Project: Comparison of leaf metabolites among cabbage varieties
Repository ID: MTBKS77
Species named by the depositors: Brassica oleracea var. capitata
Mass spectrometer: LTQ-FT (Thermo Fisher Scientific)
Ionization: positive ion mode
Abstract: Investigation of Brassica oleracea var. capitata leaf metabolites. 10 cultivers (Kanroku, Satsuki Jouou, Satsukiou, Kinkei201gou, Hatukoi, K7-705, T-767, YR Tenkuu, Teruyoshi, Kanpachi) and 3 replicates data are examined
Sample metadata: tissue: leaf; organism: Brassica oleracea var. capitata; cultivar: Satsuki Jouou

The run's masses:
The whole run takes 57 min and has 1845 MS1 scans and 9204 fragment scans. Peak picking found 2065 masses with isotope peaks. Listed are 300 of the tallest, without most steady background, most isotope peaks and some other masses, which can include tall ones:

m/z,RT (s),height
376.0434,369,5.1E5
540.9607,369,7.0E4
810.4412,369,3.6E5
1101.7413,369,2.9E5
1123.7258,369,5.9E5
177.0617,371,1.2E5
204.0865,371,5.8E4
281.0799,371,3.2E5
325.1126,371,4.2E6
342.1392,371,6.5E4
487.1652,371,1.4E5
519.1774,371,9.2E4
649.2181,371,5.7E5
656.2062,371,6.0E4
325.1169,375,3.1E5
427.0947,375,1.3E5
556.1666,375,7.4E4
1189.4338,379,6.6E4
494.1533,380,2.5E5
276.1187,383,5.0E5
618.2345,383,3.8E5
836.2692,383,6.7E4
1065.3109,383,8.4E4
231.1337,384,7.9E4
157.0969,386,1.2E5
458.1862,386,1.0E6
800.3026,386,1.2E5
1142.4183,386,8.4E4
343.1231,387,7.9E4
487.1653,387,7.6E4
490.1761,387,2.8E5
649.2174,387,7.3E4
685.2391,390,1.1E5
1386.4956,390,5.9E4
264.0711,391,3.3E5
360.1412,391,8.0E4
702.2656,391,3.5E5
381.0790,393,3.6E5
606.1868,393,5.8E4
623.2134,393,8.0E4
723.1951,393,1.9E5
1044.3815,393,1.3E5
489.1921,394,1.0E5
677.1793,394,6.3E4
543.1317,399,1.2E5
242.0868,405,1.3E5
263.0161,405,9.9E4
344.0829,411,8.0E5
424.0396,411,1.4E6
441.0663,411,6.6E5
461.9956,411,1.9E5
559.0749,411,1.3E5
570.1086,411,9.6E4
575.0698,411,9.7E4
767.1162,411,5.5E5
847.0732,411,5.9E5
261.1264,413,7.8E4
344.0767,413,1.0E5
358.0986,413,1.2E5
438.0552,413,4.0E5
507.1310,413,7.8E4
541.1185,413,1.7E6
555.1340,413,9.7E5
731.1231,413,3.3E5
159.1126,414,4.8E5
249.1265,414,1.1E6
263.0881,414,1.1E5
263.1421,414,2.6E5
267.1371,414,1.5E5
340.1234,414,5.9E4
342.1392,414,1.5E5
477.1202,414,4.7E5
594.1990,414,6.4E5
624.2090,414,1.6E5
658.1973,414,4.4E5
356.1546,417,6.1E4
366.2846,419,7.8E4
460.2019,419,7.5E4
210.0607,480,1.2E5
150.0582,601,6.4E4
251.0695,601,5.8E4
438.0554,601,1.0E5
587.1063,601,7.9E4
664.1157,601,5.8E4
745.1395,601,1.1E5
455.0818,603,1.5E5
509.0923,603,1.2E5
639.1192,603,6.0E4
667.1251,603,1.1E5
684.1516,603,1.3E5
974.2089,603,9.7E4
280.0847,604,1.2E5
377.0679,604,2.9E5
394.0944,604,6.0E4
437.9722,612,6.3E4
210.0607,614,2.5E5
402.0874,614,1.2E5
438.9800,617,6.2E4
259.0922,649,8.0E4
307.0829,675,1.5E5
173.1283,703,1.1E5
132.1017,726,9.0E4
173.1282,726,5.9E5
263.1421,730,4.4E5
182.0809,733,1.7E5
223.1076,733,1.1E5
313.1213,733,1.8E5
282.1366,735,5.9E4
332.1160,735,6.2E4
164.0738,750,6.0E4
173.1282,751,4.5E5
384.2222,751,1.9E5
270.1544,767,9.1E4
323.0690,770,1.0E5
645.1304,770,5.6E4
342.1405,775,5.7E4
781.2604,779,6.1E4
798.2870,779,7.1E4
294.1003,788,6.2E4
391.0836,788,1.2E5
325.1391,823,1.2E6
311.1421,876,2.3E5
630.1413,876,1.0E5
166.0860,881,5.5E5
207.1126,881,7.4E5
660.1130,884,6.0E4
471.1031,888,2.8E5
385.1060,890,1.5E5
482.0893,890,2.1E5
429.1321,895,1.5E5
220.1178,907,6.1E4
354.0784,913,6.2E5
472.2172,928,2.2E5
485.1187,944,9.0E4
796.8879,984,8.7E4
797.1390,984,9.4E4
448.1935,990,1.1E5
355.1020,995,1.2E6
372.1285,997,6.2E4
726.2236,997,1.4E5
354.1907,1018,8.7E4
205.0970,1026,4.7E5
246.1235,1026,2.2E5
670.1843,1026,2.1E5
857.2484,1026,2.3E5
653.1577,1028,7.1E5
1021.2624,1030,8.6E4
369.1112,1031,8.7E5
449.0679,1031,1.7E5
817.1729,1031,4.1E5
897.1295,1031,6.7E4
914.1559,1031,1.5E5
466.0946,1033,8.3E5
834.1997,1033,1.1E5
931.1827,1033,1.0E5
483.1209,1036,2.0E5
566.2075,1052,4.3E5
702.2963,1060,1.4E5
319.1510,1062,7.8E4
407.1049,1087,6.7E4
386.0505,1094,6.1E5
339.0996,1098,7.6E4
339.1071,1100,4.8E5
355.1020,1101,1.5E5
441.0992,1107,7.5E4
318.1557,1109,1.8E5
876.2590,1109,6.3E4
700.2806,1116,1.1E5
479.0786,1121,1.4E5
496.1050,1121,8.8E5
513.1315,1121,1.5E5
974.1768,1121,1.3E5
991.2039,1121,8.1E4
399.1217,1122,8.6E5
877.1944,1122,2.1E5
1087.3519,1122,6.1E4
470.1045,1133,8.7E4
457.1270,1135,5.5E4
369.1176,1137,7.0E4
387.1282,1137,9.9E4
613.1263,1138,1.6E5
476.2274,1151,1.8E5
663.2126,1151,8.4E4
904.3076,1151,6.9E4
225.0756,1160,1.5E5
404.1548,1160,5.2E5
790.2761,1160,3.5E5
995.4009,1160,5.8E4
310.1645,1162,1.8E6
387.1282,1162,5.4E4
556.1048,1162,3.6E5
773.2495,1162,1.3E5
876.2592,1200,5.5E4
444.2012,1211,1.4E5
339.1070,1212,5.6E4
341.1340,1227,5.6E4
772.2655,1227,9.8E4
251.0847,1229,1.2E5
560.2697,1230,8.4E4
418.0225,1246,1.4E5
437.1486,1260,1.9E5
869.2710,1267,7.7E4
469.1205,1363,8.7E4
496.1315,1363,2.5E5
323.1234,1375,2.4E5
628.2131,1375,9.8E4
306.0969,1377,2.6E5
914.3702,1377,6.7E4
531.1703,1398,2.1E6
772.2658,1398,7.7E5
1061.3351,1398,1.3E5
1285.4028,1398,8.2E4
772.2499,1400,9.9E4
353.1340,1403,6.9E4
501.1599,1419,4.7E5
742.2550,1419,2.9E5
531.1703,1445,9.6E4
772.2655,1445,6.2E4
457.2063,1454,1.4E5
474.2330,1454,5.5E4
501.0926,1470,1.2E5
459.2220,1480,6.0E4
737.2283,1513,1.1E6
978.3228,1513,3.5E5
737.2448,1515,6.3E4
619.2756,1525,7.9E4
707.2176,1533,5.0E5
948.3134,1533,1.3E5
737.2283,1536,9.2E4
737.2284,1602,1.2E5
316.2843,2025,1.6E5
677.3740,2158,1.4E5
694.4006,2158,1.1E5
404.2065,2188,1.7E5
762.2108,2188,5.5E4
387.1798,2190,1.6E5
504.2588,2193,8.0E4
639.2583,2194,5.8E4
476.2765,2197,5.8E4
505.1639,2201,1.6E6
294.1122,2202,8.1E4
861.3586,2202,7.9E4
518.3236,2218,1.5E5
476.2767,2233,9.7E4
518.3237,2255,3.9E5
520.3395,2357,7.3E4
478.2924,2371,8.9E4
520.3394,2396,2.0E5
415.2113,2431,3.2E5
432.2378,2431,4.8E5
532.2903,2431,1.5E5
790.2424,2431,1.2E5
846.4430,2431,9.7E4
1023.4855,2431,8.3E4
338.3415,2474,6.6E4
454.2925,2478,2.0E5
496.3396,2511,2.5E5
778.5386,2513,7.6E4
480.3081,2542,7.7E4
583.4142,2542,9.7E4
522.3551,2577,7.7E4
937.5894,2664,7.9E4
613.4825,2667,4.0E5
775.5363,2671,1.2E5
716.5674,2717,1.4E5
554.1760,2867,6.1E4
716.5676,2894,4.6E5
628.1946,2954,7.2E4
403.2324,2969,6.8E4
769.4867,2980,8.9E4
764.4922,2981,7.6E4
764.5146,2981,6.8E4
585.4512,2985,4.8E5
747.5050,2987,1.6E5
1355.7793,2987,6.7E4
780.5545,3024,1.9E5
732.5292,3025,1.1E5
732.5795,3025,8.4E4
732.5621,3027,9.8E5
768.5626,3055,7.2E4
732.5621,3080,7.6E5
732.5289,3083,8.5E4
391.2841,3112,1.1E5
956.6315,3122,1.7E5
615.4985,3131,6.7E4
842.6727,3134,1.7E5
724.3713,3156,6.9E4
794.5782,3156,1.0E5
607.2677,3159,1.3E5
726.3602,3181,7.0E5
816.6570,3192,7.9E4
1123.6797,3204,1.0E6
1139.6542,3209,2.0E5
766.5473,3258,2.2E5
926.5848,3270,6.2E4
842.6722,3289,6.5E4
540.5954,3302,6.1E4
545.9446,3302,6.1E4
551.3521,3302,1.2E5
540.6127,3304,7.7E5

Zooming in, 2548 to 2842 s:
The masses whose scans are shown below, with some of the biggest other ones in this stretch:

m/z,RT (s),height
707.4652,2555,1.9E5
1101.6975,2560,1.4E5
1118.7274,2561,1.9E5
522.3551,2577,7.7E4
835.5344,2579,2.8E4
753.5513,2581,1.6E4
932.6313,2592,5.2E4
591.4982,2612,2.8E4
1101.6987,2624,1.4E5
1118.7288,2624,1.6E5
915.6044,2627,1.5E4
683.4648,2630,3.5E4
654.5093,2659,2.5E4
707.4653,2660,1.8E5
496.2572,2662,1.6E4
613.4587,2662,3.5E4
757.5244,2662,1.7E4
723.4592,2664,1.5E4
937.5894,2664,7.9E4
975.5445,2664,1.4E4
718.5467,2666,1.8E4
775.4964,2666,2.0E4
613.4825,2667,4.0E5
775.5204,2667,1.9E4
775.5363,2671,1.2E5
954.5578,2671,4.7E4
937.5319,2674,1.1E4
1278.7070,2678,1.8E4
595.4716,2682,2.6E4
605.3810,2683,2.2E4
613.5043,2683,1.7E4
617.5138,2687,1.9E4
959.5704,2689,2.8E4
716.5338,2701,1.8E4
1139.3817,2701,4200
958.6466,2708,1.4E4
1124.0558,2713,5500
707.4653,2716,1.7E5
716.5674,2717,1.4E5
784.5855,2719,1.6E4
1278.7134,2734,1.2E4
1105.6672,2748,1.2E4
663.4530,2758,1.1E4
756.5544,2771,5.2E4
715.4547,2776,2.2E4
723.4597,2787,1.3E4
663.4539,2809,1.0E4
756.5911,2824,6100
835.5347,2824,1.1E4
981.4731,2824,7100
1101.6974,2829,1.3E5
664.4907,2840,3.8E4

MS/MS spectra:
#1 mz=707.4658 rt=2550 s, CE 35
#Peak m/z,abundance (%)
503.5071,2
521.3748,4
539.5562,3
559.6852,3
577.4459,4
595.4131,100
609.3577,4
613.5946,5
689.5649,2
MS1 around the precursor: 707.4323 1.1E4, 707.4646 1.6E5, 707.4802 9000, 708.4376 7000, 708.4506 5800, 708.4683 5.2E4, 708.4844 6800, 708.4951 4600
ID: A weak lead: PA 35:3, C38H69O8P, [M+Na]+. Another ion of the same compound would help confirm this. Confidence 0.63.

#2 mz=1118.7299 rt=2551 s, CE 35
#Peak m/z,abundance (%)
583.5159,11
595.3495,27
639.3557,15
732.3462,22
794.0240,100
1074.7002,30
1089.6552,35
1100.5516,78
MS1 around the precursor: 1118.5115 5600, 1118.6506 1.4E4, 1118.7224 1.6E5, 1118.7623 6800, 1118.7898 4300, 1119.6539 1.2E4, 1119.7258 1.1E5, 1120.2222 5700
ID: Tentative composition C60H96N9O11+. Another ion of the same compound would help confirm this. Some main peaks are unassigned, so the spectrum may be mixed.

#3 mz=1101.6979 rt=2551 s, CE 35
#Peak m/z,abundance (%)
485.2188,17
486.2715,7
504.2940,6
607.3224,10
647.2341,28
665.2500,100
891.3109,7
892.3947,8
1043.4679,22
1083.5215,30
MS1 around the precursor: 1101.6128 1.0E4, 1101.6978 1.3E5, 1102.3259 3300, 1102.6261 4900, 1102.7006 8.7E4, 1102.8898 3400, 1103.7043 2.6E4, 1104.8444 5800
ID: Tentatively Aureobasidin A, CCC(C)C1NC(=O)C2CCCN2C(=O)C(Cc2ccccc2)N(C)C(=O)C(Cc2ccccc2)NC(=O)C(C(C)C)N(C)C(=O)C(C(C)CC)OC(=O)C(C(C)(C)O)N(C)C(=O)C(CC(C)C)NC(=O)C(C(C)C)N(C)C1=O or a related isomer (C60H92N8O11, [M+H]+). This scan alone may not settle the call. Confidence 0.52.
Assigned peaks: 647.2341 C33H35N4O10+

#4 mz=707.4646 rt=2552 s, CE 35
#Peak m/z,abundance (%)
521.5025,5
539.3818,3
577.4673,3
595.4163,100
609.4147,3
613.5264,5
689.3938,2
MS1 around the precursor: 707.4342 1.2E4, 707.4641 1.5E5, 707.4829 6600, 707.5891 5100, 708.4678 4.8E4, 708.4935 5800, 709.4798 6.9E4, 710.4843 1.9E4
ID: Tentative composition C38H69NaO8P+. Another ion of the same compound would help confirm this.

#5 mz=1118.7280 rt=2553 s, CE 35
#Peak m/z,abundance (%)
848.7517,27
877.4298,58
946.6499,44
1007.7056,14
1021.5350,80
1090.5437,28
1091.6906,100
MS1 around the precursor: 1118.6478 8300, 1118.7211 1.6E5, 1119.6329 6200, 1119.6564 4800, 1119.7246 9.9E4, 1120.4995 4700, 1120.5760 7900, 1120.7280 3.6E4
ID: Tentative composition C60H96N9O11+. Another ion of the same compound would help confirm this. Confidence 0.80.

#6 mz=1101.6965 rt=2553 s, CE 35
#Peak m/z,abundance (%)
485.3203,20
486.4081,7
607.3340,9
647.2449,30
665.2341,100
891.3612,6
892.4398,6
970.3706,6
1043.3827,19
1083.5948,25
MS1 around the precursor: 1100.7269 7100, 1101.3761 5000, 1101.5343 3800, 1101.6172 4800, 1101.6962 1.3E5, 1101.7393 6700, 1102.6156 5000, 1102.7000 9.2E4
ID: Tentatively Aureobasidin A, CCC(C)C1NC(=O)C2CCCN2C(=O)C(Cc2ccccc2)N(C)C(=O)C(Cc2ccccc2)NC(=O)C(C(C)C)N(C)C(=O)C(C(C)CC)OC(=O)C(C(C)(C)O)N(C)C(=O)C(CC(C)C)NC(=O)C(C(C)C)N(C)C1=O or a related isomer (C60H92N8O11, [M+H]+). Confidence 0.56.
Assigned peaks: 665.2341 C30H33N8O10+

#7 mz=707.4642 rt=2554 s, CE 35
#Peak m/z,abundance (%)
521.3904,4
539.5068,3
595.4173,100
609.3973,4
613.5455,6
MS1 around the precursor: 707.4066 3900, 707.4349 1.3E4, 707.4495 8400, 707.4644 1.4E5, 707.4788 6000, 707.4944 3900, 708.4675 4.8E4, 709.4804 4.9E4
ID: Tentative composition C38H69NaO8P+. Another ion of the same compound would help confirm this.

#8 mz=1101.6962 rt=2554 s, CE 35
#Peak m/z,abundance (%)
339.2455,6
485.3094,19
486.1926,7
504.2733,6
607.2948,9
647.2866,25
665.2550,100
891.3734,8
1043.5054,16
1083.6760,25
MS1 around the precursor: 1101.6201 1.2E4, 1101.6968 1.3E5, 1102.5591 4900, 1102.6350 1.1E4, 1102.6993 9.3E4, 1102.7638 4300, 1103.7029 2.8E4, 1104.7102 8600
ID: Tentatively Aureobasidin A, CCC(C)C1NC(=O)C2CCCN2C(=O)C(Cc2ccccc2)N(C)C(=O)C(Cc2ccccc2)NC(=O)C(C(C)C)N(C)C(=O)C(C(C)CC)OC(=O)C(C(C)(C)O)N(C)C(=O)C(CC(C)C)NC(=O)C(C(C)C)N(C)C1=O or a related isomer (C60H92N8O11, [M+H]+). This scan alone may not settle the call. Confidence 0.52.
Assigned peaks: 1083.6760 C60H91N8O10+ | 665.2550 C32H37N6O10+

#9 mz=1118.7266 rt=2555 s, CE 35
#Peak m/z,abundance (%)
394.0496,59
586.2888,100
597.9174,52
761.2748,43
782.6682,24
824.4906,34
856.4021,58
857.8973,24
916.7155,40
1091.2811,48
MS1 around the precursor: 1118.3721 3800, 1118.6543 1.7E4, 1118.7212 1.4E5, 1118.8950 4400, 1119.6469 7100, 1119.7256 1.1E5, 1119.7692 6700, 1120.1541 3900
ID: Tentative composition C60H96N9O11+. Another ion of the same compound would help confirm this. Some main peaks are unassigned, so the spectrum may be mixed.

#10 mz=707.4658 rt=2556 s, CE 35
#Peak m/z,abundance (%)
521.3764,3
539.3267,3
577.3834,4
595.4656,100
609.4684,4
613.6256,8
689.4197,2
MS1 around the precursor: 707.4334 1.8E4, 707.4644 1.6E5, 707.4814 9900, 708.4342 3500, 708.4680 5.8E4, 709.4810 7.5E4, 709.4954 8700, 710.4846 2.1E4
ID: A weak lead: PA 35:3, C38H69O8P, [M+Na]+. Another ion of the same compound would help confirm this. Confidence 0.51.

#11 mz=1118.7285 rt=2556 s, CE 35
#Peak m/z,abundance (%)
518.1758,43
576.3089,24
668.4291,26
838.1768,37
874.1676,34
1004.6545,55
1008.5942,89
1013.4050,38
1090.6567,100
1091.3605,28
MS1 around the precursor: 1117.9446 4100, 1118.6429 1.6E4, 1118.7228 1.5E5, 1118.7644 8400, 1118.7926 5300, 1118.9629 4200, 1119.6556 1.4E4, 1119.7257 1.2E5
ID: Tentative composition C60H96N9O11+. Another ion of the same compound would help confirm this. Some main peaks are unassigned, so the spectrum may be mixed.

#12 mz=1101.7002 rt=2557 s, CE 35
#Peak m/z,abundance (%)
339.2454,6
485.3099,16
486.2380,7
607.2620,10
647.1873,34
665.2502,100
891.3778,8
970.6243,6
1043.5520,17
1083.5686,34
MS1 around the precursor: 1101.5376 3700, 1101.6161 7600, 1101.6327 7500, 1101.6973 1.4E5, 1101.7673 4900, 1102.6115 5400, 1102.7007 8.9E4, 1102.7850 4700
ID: Tentatively Aureobasidin A, CCC(C)C1NC(=O)C2CCCN2C(=O)C(Cc2ccccc2)N(C)C(=O)C(Cc2ccccc2)NC(=O)C(C(C)C)N(C)C(=O)C(C(C)CC)OC(=O)C(C(C)(C)O)N(C)C(=O)C(CC(C)C)NC(=O)C(C(C)C)N(C)C1=O or a related isomer (C60H92N8O11, [M+H]+). This scan alone may not settle the call. Confidence 0.52.

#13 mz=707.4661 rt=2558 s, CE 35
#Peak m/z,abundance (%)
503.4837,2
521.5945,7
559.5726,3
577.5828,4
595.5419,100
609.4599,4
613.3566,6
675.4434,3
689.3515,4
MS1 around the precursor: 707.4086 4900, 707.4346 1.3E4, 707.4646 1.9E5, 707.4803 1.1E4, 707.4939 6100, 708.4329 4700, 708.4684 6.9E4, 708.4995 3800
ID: Tentative composition C38H69NaO8P+. Another ion of the same compound would help confirm this. Some main peaks are unassigned, so the spectrum may be mixed.

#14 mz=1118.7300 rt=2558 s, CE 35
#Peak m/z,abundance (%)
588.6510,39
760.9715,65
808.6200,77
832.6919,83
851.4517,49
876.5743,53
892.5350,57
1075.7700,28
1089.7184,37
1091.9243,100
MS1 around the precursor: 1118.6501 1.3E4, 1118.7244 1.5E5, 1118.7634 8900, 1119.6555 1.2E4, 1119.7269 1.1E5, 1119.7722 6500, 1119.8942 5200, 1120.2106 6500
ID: Tentative composition C60H96N9O11+. Another ion of the same compound would help confirm this. Confidence 0.72.
Assigned peaks: 851.4517 C44H63N6O11+

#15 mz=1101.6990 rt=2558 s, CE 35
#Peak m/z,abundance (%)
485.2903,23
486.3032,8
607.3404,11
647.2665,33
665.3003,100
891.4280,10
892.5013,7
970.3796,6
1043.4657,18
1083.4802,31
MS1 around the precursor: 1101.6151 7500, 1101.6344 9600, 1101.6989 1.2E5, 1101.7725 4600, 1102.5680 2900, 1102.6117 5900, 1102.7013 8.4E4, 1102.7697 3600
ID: Tentatively Aureobasidin A, CCC(C)C1NC(=O)C2CCCN2C(=O)C(Cc2ccccc2)N(C)C(=O)C(Cc2ccccc2)NC(=O)C(C(C)C)N(C)C(=O)C(C(C)CC)OC(=O)C(C(C)(C)O)N(C)C(=O)C(CC(C)C)NC(=O)C(C(C)C)N(C)C1=O or a related isomer (C60H92N8O11, [M+H]+). This scan alone may not settle the call. Confidence 0.52.
Assigned peaks: 892.5013 C48H70N5O11+

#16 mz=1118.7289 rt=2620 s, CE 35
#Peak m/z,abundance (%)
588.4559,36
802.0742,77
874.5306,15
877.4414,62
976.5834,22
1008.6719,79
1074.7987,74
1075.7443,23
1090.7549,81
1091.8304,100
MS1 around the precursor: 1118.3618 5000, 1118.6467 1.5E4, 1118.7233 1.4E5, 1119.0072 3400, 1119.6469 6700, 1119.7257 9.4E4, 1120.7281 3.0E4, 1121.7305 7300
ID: Tentative composition C60H96N9O11+. Another ion of the same compound would help confirm this. Some main peaks are unassigned, so the spectrum may be mixed.

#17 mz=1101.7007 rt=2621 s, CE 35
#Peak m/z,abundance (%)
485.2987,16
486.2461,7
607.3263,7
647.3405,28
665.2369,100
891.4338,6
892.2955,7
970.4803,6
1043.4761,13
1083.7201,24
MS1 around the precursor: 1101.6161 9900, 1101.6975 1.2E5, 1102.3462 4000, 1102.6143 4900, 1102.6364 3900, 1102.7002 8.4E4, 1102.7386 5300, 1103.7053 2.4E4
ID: Tentatively Aureobasidin A, CCC(C)C1NC(=O)C2CCCN2C(=O)C(Cc2ccccc2)N(C)C(=O)C(Cc2ccccc2)NC(=O)C(C(C)C)N(C)C(=O)C(C(C)CC)OC(=O)C(C(C)(C)O)N(C)C(=O)C(CC(C)C)NC(=O)C(C(C)C)N(C)C1=O or a related isomer (C60H92N8O11, [M+H]+). This scan alone may not settle the call. Confidence 0.52.
Assigned peaks: 665.2369 C30H33N8O10+

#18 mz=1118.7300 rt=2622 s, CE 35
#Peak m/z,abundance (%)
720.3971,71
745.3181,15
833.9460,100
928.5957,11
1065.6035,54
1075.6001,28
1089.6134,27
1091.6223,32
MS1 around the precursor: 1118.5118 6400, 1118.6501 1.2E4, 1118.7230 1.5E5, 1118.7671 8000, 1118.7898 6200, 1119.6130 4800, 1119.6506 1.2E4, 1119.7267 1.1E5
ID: Tentative composition C60H96N9O11+. Another ion of the same compound would help confirm this. Some main peaks are unassigned, so the spectrum may be mixed.

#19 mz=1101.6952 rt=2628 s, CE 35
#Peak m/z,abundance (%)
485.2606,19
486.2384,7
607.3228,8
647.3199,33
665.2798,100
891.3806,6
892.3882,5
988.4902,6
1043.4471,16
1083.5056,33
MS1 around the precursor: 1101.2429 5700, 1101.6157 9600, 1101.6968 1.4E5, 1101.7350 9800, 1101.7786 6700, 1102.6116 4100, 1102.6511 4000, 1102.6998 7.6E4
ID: Tentatively Aureobasidin A, CCC(C)C1NC(=O)C2CCCN2C(=O)C(Cc2ccccc2)N(C)C(=O)C(Cc2ccccc2)NC(=O)C(C(C)C)N(C)C(=O)C(C(C)CC)OC(=O)C(C(C)(C)O)N(C)C(=O)C(CC(C)C)NC(=O)C(C(C)C)N(C)C1=O or a related isomer (C60H92N8O11, [M+H]+). Confidence 0.57.
Assigned peaks: 665.2798 C34H41N4O10+

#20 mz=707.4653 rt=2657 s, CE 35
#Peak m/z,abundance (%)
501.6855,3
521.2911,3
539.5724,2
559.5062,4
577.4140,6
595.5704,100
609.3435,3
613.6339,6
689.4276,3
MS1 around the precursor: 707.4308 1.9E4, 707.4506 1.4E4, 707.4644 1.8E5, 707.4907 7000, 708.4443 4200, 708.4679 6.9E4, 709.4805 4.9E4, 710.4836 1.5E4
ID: Tentative composition C38H69NaO8P+. Another ion of the same compound would help confirm this. Some main peaks are unassigned, so the spectrum may be mixed.

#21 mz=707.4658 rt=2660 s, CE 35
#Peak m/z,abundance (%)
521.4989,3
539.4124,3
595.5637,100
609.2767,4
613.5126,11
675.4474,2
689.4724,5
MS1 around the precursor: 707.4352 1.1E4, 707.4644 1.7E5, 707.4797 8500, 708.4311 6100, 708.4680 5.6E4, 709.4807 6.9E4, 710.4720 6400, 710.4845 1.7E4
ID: Tentative composition C38H69NaO8P+. Another ion of the same compound would help confirm this. Some main peaks are unassigned, so the spectrum may be mixed.

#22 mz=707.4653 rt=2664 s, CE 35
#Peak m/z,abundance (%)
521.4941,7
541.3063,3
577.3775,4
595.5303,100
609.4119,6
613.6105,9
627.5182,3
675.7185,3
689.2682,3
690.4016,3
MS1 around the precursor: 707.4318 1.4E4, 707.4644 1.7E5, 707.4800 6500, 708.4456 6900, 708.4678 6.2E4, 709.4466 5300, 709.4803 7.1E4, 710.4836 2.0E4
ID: Tentative composition C38H69NaO8P+. Another ion of the same compound would help confirm this. Some main peaks are unassigned, so the spectrum may be mixed.

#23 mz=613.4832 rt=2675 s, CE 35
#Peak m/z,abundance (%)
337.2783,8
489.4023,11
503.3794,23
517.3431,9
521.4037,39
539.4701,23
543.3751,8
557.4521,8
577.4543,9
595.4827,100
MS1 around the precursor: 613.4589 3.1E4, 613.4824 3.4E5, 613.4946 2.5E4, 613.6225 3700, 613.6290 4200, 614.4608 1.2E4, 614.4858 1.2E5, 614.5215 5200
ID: Tentative composition C39H65O5+. This spectrum alone may not be enough to confirm it. Some main peaks are unassigned, so the spectrum may be mixed.

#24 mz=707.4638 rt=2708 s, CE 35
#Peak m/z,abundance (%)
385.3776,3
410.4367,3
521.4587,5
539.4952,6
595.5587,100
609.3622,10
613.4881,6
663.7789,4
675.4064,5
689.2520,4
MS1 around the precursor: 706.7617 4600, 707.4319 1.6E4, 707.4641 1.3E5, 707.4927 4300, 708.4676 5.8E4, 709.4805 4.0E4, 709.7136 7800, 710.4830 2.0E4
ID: Tentative composition C38H69NaO8P+. Another ion of the same compound would help confirm this. Some main peaks are unassigned, so the spectrum may be mixed.

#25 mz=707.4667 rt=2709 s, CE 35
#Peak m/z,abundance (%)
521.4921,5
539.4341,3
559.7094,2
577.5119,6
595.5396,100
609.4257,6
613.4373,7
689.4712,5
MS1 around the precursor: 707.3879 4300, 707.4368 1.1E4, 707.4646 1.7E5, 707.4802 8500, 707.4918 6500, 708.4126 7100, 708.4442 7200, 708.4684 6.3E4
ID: Tentative composition C38H69NaO8P+. Another ion of the same compound would help confirm this. Some main peaks are unassigned, so the spectrum may be mixed.

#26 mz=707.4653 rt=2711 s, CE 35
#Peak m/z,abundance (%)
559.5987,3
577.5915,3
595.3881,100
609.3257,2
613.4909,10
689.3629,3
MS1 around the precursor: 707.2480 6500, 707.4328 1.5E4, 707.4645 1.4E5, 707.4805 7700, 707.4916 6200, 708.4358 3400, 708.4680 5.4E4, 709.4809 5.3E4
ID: A weak lead: PA 35:3, C38H69O8P, [M+Na]+. Another ion of the same compound would help confirm this. Confidence 0.59.

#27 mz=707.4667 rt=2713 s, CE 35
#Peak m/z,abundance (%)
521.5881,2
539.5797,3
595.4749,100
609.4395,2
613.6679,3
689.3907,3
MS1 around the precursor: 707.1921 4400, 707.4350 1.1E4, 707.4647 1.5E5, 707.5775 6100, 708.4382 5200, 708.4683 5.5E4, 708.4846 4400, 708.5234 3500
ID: Tentative composition C38H69NaO8P+. Another ion of the same compound would help confirm this.

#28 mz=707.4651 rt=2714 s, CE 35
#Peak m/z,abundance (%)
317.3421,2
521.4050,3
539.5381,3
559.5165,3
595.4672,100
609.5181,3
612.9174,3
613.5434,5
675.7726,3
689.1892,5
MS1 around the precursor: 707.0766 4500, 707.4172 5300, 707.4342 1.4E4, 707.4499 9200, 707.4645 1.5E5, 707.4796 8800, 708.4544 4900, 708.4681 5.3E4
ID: A weak lead: PA 35:3, C38H69O8P, [M+Na]+. Another ion of the same compound would help confirm this. Confidence 0.67.

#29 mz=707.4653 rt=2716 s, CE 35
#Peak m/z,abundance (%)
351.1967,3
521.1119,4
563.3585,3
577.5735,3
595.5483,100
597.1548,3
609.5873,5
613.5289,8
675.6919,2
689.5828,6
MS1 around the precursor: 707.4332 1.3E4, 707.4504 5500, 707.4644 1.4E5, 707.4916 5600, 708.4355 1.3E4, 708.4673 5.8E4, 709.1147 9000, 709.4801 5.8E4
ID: Tentative composition C38H69NaO8P+. Another ion of the same compound would help confirm this. Some main peaks are unassigned, so the spectrum may be mixed.

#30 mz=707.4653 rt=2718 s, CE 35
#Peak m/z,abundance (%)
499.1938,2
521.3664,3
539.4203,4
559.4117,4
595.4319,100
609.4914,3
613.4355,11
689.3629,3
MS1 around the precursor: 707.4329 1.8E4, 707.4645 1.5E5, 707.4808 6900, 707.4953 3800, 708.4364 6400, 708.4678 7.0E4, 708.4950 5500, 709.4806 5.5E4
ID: A weak lead: PA 35:3, C38H69O8P, [M+Na]+. Another ion of the same compound would help confirm this. Confidence 0.62.

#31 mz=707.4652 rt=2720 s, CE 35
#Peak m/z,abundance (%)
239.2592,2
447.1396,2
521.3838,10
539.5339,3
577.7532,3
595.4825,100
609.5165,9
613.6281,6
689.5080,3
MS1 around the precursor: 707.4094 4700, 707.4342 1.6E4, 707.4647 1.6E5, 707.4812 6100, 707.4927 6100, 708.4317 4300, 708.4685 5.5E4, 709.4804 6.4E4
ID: Tentative composition C38H69NaO8P+. Another ion of the same compound would help confirm this.

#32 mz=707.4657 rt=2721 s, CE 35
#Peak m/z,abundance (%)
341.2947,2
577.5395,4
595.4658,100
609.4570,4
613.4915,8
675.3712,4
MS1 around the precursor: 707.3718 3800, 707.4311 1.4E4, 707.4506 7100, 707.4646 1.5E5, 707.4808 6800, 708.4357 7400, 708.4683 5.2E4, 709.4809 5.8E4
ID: A weak lead: PA 35:3, C38H69O8P, [M+Na]+. Another ion of the same compound would help confirm this. Confidence 0.65.

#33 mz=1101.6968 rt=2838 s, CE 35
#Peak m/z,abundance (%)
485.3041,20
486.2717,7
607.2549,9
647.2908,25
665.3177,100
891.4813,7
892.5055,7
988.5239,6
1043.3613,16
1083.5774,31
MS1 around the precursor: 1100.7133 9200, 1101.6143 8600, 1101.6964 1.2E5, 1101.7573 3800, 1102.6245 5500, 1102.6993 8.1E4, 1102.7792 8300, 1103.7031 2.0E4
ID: Tentatively Aureobasidin A, CCC(C)C1NC(=O)C2CCCN2C(=O)C(Cc2ccccc2)N(C)C(=O)C(Cc2ccccc2)NC(=O)C(C(C)C)N(C)C(=O)C(C(C)CC)OC(=O)C(C(C)(C)O)N(C)C(=O)C(CC(C)C)NC(=O)C(C(C)C)N(C)C1=O or a related isomer (C60H92N8O11, [M+H]+). Confidence 0.56.
Assigned peaks: 892.5055 C48H70N5O11+ | 891.4813 C47H67N6O11+

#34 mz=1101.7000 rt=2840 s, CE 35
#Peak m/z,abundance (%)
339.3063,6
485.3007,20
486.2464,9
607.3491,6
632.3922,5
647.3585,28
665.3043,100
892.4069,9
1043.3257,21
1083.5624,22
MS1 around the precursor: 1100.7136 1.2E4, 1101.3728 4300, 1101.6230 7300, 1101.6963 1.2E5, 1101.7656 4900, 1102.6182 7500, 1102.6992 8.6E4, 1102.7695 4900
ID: Tentatively Aureobasidin A, CCC(C)C1NC(=O)C2CCCN2C(=O)C(Cc2ccccc2)N(C)C(=O)C(Cc2ccccc2)NC(=O)C(C(C)C)N(C)C(=O)C(C(C)CC)OC(=O)C(C(C)(C)O)N(C)C(=O)C(CC(C)C)NC(=O)C(C(C)C)N(C)C1=O or a related isomer (C60H92N8O11, [M+H]+). This scan alone may not settle the call. Confidence 0.52.
Assigned peaks: 339.3063 C25H39+

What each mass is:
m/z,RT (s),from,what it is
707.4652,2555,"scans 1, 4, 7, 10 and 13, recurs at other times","tentatively PA 35:3, C38H69O8P [M+Na]+ (perhaps background, or a peak's tail)"
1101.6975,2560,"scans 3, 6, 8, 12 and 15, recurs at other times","tentatively Aureobasidin A or an isomer, C60H92N8O11 [M+H]+ (perhaps background, or a peak's tail)"
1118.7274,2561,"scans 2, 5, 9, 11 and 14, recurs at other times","tentatively C60H96N9O11+ (the spectrum may be mixed) (perhaps background, or a peak's tail)"
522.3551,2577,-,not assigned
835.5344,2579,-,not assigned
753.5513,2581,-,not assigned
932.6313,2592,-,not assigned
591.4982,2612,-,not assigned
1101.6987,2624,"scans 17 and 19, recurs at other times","tentatively Aureobasidin A or an isomer, C60H92N8O11 [M+H]+ (perhaps background, or a peak's tail)"
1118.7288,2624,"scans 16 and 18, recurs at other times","tentatively C60H96N9O11+ (the spectrum may be mixed) (perhaps background, or a peak's tail)"
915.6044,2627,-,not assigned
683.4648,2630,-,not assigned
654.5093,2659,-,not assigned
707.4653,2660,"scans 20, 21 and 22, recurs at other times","tentatively C38H69NaO8P+ (the spectrum may be mixed) (perhaps background, or a peak's tail)"
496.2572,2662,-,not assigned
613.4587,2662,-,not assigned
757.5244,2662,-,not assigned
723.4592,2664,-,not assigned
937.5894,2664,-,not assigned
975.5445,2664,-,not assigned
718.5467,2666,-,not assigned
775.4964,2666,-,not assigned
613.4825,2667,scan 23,tentatively C39H65O5+ (the spectrum may be mixed)
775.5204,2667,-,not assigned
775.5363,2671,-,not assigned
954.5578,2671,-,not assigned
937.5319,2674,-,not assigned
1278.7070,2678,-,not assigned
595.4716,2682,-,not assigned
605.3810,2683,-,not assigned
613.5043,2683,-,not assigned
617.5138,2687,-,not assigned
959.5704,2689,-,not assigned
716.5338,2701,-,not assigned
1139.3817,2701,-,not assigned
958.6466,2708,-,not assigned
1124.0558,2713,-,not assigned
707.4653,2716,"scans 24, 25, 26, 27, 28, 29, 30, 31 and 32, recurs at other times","tentatively PA 35:3, C38H69O8P [M+Na]+ (perhaps background, or a peak's tail)"
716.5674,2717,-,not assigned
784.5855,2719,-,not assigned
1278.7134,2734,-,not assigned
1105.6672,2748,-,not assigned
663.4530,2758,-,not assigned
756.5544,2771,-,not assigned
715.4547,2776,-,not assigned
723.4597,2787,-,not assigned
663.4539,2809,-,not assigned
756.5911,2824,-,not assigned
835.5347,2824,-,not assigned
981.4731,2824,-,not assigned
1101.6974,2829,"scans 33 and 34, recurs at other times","tentatively Aureobasidin A or an isomer, C60H92N8O11 [M+H]+ (perhaps background, or a peak's tail)"
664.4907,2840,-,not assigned